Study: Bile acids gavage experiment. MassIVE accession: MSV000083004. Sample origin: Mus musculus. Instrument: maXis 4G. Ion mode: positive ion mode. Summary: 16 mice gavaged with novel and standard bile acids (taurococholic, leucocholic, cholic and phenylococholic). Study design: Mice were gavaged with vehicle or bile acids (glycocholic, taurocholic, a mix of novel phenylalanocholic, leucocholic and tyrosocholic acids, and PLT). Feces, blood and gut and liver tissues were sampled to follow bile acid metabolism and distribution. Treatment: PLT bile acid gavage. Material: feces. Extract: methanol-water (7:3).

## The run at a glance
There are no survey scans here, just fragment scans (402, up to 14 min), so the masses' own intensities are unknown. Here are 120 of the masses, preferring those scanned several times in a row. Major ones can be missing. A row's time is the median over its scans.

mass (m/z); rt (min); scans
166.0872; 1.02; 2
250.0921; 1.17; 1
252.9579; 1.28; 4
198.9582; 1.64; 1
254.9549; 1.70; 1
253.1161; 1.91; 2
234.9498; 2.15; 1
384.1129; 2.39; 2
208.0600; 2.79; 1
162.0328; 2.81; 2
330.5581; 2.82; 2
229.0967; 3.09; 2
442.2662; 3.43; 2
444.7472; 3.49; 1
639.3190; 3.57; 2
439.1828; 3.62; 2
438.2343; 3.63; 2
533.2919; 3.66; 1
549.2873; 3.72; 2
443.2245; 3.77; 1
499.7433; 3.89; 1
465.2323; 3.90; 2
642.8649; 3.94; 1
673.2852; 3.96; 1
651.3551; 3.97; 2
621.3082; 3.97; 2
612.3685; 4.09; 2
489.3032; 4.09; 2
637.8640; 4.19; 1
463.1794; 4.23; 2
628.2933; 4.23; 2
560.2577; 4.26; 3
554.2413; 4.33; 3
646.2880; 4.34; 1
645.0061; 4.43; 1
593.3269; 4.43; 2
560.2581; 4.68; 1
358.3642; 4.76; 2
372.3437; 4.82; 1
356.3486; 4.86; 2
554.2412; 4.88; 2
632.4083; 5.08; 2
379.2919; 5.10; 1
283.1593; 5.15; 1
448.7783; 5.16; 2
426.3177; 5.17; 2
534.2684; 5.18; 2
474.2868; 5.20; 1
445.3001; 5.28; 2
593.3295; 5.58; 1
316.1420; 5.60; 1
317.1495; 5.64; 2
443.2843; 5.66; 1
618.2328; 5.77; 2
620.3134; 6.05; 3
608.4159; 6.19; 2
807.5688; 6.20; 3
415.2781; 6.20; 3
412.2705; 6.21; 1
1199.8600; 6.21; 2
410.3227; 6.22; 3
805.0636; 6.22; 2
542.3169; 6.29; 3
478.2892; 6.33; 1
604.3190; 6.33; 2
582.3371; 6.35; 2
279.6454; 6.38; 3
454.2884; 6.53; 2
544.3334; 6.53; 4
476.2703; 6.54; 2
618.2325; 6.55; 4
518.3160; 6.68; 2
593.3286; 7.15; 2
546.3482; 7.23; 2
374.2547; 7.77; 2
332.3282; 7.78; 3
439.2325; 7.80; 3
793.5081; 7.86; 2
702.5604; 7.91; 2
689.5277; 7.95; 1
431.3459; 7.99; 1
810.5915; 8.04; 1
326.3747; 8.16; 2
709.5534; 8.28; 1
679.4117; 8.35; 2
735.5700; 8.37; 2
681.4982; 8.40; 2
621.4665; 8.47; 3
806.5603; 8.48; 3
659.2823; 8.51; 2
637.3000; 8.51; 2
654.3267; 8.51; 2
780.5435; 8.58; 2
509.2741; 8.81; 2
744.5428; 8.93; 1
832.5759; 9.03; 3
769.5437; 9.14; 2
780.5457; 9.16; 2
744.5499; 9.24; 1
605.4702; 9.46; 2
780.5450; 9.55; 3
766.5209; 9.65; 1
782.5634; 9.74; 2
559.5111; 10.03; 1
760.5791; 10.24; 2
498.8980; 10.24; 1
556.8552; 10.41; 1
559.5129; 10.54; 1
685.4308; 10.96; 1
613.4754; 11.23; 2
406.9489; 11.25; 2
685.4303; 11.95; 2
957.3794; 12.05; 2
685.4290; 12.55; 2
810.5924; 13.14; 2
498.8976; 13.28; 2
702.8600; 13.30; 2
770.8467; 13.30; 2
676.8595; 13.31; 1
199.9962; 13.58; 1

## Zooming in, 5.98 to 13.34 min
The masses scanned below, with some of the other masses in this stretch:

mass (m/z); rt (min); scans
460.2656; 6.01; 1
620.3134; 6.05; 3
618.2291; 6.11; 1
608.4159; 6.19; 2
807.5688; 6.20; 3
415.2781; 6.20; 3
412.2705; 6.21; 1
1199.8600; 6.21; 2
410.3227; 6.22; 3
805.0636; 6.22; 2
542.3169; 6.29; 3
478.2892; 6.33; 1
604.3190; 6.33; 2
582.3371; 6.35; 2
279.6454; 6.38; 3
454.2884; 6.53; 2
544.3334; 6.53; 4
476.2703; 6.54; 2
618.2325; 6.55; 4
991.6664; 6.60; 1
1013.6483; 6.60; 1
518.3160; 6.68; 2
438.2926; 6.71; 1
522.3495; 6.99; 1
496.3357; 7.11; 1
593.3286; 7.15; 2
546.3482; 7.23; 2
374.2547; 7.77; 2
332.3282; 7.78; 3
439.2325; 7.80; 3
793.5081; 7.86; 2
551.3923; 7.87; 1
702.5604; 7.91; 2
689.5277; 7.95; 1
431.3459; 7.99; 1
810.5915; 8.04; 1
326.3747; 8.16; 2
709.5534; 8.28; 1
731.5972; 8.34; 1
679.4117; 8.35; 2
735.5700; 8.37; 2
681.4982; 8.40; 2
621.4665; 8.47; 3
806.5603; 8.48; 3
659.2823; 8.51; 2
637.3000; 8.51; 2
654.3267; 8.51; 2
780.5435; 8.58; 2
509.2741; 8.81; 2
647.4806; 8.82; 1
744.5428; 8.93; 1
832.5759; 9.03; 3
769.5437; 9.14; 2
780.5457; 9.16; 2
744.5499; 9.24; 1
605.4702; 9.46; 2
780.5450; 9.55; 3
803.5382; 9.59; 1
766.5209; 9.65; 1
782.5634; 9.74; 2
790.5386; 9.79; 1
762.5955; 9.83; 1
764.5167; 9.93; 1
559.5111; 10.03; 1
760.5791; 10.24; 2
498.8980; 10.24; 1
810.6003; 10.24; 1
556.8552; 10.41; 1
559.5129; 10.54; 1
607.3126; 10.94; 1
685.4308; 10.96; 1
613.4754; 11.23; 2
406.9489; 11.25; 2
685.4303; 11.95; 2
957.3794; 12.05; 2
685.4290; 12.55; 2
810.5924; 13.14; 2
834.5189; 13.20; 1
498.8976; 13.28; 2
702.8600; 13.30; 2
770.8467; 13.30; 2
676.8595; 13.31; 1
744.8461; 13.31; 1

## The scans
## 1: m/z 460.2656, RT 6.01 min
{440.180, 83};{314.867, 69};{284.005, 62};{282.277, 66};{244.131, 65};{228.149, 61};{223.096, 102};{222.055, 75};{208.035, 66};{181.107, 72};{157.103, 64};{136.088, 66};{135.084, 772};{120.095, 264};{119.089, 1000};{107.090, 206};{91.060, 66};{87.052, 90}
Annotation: Composition C26H38NO6+; not identified further. Some main peaks are unassigned, so the spectrum may be mixed.

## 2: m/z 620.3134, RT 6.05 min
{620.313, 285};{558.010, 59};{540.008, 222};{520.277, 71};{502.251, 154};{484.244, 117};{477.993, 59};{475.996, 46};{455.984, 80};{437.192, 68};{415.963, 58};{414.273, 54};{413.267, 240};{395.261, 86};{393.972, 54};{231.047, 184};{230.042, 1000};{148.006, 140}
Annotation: Best ion formula, uncertain: C25H50NO16+. This spectrum alone may not be enough to confirm it.
Fragment ions: 230.042 C9H10O7+•; 502.251 C20H40NO13+; 520.277 C24H42NO11+; 620.313 precursor

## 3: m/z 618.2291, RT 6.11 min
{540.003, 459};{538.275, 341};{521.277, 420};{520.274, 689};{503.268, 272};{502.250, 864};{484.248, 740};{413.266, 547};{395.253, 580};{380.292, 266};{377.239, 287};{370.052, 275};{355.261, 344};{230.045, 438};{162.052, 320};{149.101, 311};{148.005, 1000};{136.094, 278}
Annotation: [M+Na]+ of C26H45NO10S2; a weak lead is 3-Sulfocholyltaurine, CC(CCC(=O)NCCS(=O)(=O)O)C1CCC2C3C(O)CC4CC(OS(=O)(=O)O)CCC4(C)C3CC(O)C12C or something close to it. This scan alone may not settle the call.
Fragment ions: 148.005 C2H7NNaO3S+; 162.052 C7H9NNaO2+; 370.052 C14H19NaO6S2+•; 380.292 C24H39NNaO+; 413.266 C24H38NaO4+; 520.274 C26H43NNaO6S+ (H2O4S lost); 538.275 C26H43NaO10+•
Ranked candidates for C26H45NO10S2 [M+Na]+: 3-Sulfocholyltaurine, CC(CCC(=O)NCCS(=O)(=O)O)C1CCC2C3C(O)CC4CC(OS(=O)(=O)O)CCC4(C)C3CC(O)C12C 0.13; CC(CCC(=O)NCCS(=O)(=O)O)C1C(O)CC2C3C(O)CC4CC(OS(=O)(=O)O)CCC4(C)C3CCC21C (in silico) 0.04; CC(CCC(=O)NCCS(=O)(=O)O)C1CCC2C3C(OS(=O)(=O)O)CC4CC(O)CCC4(C)C3CC(O)C12C 0.03; other 0.80

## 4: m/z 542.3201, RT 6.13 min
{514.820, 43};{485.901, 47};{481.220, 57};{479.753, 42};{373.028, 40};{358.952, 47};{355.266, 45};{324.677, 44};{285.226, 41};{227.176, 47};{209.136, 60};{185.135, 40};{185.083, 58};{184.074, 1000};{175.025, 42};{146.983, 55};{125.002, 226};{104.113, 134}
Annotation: C28H49NO7P+; most likely C28H48NO7P as [M+H]+. No structure assigned. Likely class: Glycerophospholipids.
Fragment ions: 146.983 C4H4O4P+; 184.074 C5H15NO4P+; 185.083 C9H13O4+; 355.266 C24H35O2+

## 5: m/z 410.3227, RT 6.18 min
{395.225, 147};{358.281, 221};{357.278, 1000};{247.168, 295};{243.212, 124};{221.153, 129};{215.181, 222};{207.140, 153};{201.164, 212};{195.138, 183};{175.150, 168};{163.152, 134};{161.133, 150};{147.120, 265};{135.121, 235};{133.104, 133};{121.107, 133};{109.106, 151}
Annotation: Composition C24H44NO4+; not identified further. This scan alone may not settle the call.

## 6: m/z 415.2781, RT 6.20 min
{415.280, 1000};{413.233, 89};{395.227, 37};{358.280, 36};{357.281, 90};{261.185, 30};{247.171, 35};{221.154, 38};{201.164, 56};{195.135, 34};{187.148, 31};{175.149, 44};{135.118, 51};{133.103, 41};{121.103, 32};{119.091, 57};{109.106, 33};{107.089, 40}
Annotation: Composition C24H40NaO4+; not identified further.
Fragment ions: 135.118 C10H15+; 175.149 C13H19+; 187.148 C14H19+; 195.135 C10H20NaO2+; 201.164 C15H21+; 221.154 C14H21O2+; 247.171 C16H23O2+; 261.185 C17H25O2+; 357.281 C24H37O2+; 415.280 precursor
Ranked candidates for C24H40O4 [M+Na]+: Hyodeoxycholic acid, CC(CCC(=O)O)C1CCC2C3CC(O)C4CC(O)CCC4(C)C3CCC12C 0.10; CC(CCC(=O)O)C1CCC2C1C(C)CC1C2C(O)CC2CC(O)CCC21C 0.05; Deoxycholic acid, CC(CCC(=O)O)C1CCC2C3CCC4CC(O)CCC4(C)C3CC(O)C12C 0.04; other 0.81

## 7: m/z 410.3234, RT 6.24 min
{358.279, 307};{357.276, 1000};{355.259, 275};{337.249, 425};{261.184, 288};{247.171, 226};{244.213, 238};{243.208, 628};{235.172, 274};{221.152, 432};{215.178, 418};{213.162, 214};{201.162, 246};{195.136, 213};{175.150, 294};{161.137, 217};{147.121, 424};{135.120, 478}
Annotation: Composition C24H44NO4+; not identified further. Some main peaks are unassigned, so the spectrum may be mixed.

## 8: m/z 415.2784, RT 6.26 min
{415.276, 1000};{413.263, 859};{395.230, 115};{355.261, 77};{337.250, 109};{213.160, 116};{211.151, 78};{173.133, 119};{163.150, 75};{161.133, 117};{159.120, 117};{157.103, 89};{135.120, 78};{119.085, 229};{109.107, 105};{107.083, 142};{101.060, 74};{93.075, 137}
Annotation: Low-mass fragments fit 173.133 C13H17+, 163.150 C12H19+, 161.133 C12H17+. Formula candidates: C21H39N2O6+, score 0.21. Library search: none.

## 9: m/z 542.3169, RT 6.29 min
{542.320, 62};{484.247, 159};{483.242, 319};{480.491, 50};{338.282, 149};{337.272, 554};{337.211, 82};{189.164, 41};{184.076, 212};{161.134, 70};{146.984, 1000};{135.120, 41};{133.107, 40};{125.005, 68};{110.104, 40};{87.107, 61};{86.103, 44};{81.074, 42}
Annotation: Best ion formula, uncertain: C26H50NNaO7P+. Likely class: Glycerophospholipids.
Fragment ions: 146.984 C4H4O4P+; 161.134 C12H17+; 184.076 C12H10NO+; 189.164 C14H21+; 542.320 precursor

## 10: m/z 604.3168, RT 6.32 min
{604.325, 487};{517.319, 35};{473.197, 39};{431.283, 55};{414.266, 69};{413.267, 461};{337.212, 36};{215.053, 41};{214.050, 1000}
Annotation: Best ion formula, uncertain: C34H47NNaO7+.
Fragment ions: 214.050 C12H8NO3+; 414.266 C25H36NO4+; 604.325 precursor
Ranked candidates for C34H47NO7 [M+Na]+: CC(CCC(=O)O)C1CCC2C3C(O)CC4CC(OC(=O)CC5C(=O)Nc6ccccc65)CCC4(C)C3CC(O)C12C (in silico) 0.23; other 0.77

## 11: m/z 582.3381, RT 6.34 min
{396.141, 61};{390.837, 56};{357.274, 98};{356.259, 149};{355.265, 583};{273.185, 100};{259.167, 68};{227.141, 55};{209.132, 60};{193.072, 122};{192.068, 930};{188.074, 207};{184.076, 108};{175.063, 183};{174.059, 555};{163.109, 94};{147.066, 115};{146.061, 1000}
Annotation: Composition C34H48NO7+; not identified further. This scan alone may not settle the call.

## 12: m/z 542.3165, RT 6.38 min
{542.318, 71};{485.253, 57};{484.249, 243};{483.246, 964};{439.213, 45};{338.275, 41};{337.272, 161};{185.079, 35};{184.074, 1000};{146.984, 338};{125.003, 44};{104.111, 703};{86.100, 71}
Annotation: Composition C26H50NNaO7P+; not identified further. Likely class: Glycerophospholipids.
Fragment ions: 146.984 C4H4O4P+; 483.246 C23H41NaO7P+ (C3H9N lost); 542.318 precursor

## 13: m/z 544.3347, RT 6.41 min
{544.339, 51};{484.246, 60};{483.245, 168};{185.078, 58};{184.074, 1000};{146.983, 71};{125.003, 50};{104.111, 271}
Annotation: Probably LPC 20:4, C28H50NO7P, as [M+H]+.
Fragment ions: 146.983 C4H4O4P+; 184.074 C5H15NO4P+; 544.339 precursor

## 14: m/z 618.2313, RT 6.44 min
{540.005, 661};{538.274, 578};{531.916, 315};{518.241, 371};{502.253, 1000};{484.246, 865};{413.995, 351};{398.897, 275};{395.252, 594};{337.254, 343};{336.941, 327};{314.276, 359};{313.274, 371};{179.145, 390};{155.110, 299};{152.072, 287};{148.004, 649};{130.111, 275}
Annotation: Best ion formula, uncertain: C26H45NNaO10S2+. This scan alone may not settle the call.
Fragment ions: 313.274 C19H37O3+; 538.274 C26H43NaO10+•

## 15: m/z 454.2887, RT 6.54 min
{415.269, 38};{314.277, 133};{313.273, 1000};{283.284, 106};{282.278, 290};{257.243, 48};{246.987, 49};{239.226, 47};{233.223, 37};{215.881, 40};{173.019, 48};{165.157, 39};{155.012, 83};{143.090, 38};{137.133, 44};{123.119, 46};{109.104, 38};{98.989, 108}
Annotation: [M+H]+ of LPE 16:0, C21H44NO7P (rule-based lipid annotation).
Fragment ions: 137.133 C10H17+; 282.278 C18H36NO+; 313.273 C19H37O3+

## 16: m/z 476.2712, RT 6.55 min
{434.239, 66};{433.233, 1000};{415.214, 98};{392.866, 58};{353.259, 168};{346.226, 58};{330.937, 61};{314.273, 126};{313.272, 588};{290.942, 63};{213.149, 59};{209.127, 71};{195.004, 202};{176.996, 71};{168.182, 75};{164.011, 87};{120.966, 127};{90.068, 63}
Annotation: Appears at about the same time as scan 15, and the two masses fit one molecule, C21H44NO7P, as [M+H]+ there and [M+Na]+ here. Tentative: LPE 16:0 (C21H44NO7P, [M+Na]+).
Fragment ions: 313.272 C19H37O3+; 433.233 C19H39NaO7P+ (C2H5N lost)

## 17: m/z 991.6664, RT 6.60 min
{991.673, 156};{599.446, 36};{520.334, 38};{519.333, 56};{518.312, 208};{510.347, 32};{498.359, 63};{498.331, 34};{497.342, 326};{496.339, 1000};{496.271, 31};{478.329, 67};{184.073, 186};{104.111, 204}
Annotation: Composition C48H101N2O14P2+; not identified further. Likely class: Glycerophospholipids.
Fragment ions: 184.073 C5H15NO4P+; 991.673 precursor

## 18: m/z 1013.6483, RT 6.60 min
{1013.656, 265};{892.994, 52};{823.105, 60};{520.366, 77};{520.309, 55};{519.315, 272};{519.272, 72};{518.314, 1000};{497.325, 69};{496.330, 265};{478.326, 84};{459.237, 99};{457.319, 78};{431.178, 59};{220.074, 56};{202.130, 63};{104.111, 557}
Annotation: Composition C48H100N2NaO14P2+; not identified further. Another ion of the same compound would help confirm this.

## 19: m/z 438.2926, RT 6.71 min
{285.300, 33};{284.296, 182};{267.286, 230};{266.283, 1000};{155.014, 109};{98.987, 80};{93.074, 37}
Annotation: C21H45NO6P+; most likely C21H44NO6P as [M+H]+. No structure assigned. Likely class: Glycerophospholipids.
Fragment ions: 266.283 C18H36N+; 284.296 C18H38NO+

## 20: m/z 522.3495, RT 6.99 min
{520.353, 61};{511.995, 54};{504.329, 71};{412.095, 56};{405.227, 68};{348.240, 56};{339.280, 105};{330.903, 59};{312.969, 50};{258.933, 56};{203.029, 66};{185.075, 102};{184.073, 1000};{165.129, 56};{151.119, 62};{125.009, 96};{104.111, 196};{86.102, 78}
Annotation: Best ion formula, uncertain: C26H53NO7P+.
Fragment ions: 184.073 C5H15NO4P+

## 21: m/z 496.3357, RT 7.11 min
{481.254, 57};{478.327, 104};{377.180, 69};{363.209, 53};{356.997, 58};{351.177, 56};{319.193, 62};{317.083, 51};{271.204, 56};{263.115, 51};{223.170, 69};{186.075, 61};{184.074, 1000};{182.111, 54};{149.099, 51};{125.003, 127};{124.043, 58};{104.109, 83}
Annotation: Composition C24H51NO7P+; not identified further.
Fragment ions: 184.074 C5H15NO4P+; 186.075 C8H12NO4+; 223.170 C14H23O2+; 271.204 C19H27O+; 478.327 C24H49NO6P+ (H2O lost)

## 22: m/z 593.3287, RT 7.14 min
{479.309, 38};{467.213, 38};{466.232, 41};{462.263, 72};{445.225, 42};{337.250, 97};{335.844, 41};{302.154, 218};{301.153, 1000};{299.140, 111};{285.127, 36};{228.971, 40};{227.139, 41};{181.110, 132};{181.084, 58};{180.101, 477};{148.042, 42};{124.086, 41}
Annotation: C33H45N4O6+; most likely C33H44N4O6 as [M+H]+. No structure assigned. Likely class: Tetrapyrroles and derivatives.
Fragment ions: 124.086 C6H10N3+; 227.139 C11H19N2O3+; 299.140 C17H19N2O3+; 337.250 C19H33N2O3+; 466.232 C26H32N3O5+
Ranked candidates for C33H44N4O6 [M+H]+: Urobilinogen, CCC1=C(C)C(Cc2[nH]c(Cc3[nH]c(CC4NC(=O)C(C)=C4CC)c(C)c3CCC(=O)O)c(CCC(=O)O)c2C)NC1=O 0.45; other 0.55

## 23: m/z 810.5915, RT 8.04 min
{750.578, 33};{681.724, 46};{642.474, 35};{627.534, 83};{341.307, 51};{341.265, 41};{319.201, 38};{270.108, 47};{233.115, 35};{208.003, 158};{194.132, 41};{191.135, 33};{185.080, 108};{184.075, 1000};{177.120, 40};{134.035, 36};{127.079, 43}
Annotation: [M+H]+ of PC 38:4, C46H84NO8P (rule-based lipid annotation).
Fragment ions: 184.075 C12H10NO+; 341.307 C21H41O3+; 627.534 C41H71O4+

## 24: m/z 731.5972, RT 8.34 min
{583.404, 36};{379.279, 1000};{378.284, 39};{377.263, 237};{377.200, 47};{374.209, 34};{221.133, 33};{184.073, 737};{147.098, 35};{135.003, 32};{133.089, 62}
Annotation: Composition C41H84N2O6P+; not identified further.

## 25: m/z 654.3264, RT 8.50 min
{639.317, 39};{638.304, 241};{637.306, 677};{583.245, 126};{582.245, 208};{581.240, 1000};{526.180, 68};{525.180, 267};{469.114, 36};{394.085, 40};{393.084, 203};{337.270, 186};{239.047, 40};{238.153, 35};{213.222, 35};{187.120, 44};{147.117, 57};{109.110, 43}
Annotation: Mass differences fit NH3 to 637.306. Low-mass fragments fit 147.117 C11H15+. Formula: undetermined. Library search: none.

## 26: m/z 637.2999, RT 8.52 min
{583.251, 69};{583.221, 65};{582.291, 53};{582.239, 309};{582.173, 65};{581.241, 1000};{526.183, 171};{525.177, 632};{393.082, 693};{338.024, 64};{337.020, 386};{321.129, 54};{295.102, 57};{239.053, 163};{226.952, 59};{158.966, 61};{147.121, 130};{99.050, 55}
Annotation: Best ion formula, uncertain: C33H51O8P2+.

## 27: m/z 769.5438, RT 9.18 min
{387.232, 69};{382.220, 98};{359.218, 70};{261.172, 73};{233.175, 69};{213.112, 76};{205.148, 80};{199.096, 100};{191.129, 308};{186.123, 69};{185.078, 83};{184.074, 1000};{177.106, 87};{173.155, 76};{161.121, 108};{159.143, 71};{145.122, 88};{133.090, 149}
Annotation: C42H78N2O8P+; most likely C42H74NO8P as [M+NH4]+. No structure assigned.
Fragment ions: 145.122 C8H17O2+; 173.155 C10H21O2+; 184.074 C5H15NO4P+; 191.129 C9H19O4+; 199.096 C10H15O4+; 213.112 C11H17O4+; 233.175 C12H25O4+

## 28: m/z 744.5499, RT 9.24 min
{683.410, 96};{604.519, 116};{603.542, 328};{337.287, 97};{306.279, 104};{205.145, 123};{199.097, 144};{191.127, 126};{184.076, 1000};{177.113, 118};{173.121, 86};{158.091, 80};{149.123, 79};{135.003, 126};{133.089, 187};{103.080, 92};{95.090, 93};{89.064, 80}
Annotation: Best ion formula, uncertain: C41H79NO8P+. Likely class: Glycerophospholipids.
Fragment ions: 133.089 C9H11N+•; 184.076 C12H10NO+; 191.127 C9H19O4+; 199.097 C10H15O4+; 205.145 C10H21O4+; 306.279 C20H36NO+

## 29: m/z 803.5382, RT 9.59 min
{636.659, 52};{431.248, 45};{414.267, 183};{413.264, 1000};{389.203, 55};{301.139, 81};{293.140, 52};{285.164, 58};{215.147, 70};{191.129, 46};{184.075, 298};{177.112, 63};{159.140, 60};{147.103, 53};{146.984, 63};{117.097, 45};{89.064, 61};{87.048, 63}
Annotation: Best ion formula, uncertain: C48H76NaO8+.
Fragment ions: 147.103 C7H15O3+; 191.129 C9H19O4+; 293.140 C16H21O5+; 301.139 C16H22NaO4+; 413.264 C24H38NaO4+

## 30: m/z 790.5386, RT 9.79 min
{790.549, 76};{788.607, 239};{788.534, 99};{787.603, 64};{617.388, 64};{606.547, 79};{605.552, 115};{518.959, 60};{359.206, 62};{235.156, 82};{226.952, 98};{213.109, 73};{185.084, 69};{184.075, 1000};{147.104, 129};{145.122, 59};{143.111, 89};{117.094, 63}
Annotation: C45H77NO8P+; most likely C45H76NO8P as [M+H]+. No structure assigned. Likely class: Glycerophospholipids. This scan alone may not settle the call.
Fragment ions: 145.122 C8H17O2+; 147.104 C10H13N+•; 184.075 C12H10NO+; 235.156 C11H23O5+; 605.552 C39H73O4+; 606.547 C38H72NO4+; 790.549 precursor

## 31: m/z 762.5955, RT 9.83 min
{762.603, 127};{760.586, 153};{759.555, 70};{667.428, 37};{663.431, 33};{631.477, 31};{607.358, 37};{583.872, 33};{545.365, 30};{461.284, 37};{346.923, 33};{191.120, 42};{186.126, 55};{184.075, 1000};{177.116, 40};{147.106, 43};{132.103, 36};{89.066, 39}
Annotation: [M+H]+ of PC 34:0, C42H84NO8P (rule-based lipid annotation).

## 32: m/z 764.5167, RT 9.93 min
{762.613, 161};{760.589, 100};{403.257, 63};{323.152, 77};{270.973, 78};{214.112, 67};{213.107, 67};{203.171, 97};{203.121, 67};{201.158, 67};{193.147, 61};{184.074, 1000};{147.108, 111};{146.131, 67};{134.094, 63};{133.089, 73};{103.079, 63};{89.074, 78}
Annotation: Best ion formula, uncertain: C43H75NO8P+. Likely class: Glycerophospholipids.
Fragment ions: 184.074 C5H15NO4P+

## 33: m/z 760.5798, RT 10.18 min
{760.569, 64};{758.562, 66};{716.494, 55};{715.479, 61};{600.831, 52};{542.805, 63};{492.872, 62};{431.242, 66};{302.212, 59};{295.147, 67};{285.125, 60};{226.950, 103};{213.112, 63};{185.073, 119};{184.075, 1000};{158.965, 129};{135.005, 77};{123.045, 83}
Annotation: PC 34:1, C42H82NO8P, [M+H]+; phosphatidylcholine by its class-specific fragments.
Fragment ions: 123.045 C7H7O2+; 184.075 C12H10NO+; 213.112 C11H17O4+; 285.125 C14H22O4P+; 302.212 C19H28NO2+

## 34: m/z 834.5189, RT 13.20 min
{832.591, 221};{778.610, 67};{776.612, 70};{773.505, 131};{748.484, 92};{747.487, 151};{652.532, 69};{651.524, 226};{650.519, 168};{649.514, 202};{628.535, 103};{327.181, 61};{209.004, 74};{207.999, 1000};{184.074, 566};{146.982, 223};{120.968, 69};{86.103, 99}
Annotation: A weak lead: PS 38:4, C44H78NO10P, [M+Na]+.
Fragment ions: 120.968 C2H2O4P+; 146.982 C2H5NaO4P+; 207.999 C3H8NNaO6P+; 327.181 C17H27O6+

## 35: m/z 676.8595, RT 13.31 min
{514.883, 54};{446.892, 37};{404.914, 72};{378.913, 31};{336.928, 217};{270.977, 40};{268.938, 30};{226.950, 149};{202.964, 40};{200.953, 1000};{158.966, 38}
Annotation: Reads as inorganic or metal-containing ion.

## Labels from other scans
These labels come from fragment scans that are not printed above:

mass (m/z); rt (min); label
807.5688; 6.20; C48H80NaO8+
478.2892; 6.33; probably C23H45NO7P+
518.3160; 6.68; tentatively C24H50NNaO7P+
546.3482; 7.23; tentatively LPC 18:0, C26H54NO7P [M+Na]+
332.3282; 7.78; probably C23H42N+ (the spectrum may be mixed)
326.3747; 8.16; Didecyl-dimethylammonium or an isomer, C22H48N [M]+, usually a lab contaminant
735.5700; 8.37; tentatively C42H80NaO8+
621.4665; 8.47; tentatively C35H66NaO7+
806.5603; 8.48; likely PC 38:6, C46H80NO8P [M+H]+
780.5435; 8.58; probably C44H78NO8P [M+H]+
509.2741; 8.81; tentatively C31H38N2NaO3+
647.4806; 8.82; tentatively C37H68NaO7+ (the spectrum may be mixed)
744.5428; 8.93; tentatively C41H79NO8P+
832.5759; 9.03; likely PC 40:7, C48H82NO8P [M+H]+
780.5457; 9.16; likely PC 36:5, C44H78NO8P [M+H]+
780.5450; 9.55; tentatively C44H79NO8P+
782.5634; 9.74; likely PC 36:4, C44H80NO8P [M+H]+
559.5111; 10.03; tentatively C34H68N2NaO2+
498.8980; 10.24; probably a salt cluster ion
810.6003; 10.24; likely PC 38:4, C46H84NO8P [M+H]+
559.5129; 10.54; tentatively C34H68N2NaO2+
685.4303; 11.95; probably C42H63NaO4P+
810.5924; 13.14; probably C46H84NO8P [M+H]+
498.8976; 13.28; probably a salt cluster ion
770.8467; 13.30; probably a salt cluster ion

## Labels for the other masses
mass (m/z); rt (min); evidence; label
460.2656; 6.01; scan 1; probably C26H38NO6+ (the spectrum may be mixed)
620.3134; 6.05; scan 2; tentatively C25H50NO16+
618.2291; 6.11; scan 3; tentatively 3-Sulfocholyltaurine or an isomer, C26H45NO10S2 [M+Na]+
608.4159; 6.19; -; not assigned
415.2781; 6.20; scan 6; C24H40NaO4+
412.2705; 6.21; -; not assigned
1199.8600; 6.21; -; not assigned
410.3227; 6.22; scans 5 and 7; probably C24H44NO4+
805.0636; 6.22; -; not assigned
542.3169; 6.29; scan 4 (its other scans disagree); probably C28H48NO7P [M+H]+
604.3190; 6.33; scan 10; tentatively C34H47NNaO7+
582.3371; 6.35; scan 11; probably C34H48NO7+
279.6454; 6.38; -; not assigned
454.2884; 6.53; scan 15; LPE 16:0, C21H44NO7P [M+H]+
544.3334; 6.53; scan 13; likely LPC 20:4, C28H50NO7P [M+H]+
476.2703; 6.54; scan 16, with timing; probably [M+Na]+ of the molecule that gives 454.2884 (LPE 16:0)
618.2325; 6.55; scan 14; tentatively C26H45NNaO10S2+
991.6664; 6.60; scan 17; C48H101N2O14P2+
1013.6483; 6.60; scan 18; probably C48H100N2NaO14P2+
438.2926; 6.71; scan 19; probably C21H44NO6P [M+H]+
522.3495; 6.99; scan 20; tentatively C26H53NO7P+
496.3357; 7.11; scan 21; C24H51NO7P+
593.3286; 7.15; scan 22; probably C33H44N4O6 [M+H]+
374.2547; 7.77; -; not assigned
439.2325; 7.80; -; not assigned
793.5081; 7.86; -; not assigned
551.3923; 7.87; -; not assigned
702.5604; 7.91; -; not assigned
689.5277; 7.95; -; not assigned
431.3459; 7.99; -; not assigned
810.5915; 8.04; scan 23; PC 38:4, C46H84NO8P [M+H]+
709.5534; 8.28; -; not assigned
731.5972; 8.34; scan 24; probably C41H84N2O6P+
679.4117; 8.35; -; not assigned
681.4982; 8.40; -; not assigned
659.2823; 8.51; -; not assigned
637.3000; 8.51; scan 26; tentatively C33H51O8P2+
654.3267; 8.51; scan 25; not assigned
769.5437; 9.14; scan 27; probably C42H74NO8P [M+NH4]+
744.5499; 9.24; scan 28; tentatively C41H79NO8P+
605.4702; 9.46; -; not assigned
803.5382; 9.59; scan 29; tentatively C48H76NaO8+
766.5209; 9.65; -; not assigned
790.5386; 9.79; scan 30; probably C45H76NO8P [M+H]+
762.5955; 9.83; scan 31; PC 34:0, C42H84NO8P [M+H]+
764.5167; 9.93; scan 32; tentatively C43H75NO8P+
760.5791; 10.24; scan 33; PC 34:1, C42H82NO8P [M+H]+
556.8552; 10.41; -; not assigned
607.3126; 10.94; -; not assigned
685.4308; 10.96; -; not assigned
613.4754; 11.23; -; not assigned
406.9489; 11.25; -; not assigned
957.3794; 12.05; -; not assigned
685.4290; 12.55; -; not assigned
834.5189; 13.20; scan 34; tentatively PS 38:4, C44H78NO10P [M+Na]+
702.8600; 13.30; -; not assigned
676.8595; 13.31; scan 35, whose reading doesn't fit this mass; not assigned
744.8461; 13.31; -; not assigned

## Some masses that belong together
- At 6.53 min, 2 masses probably come from one molecule, LPE 16:0 (C21H44NO7P): 454.2884 [M+H]+ and 476.2703 [M+Na]+.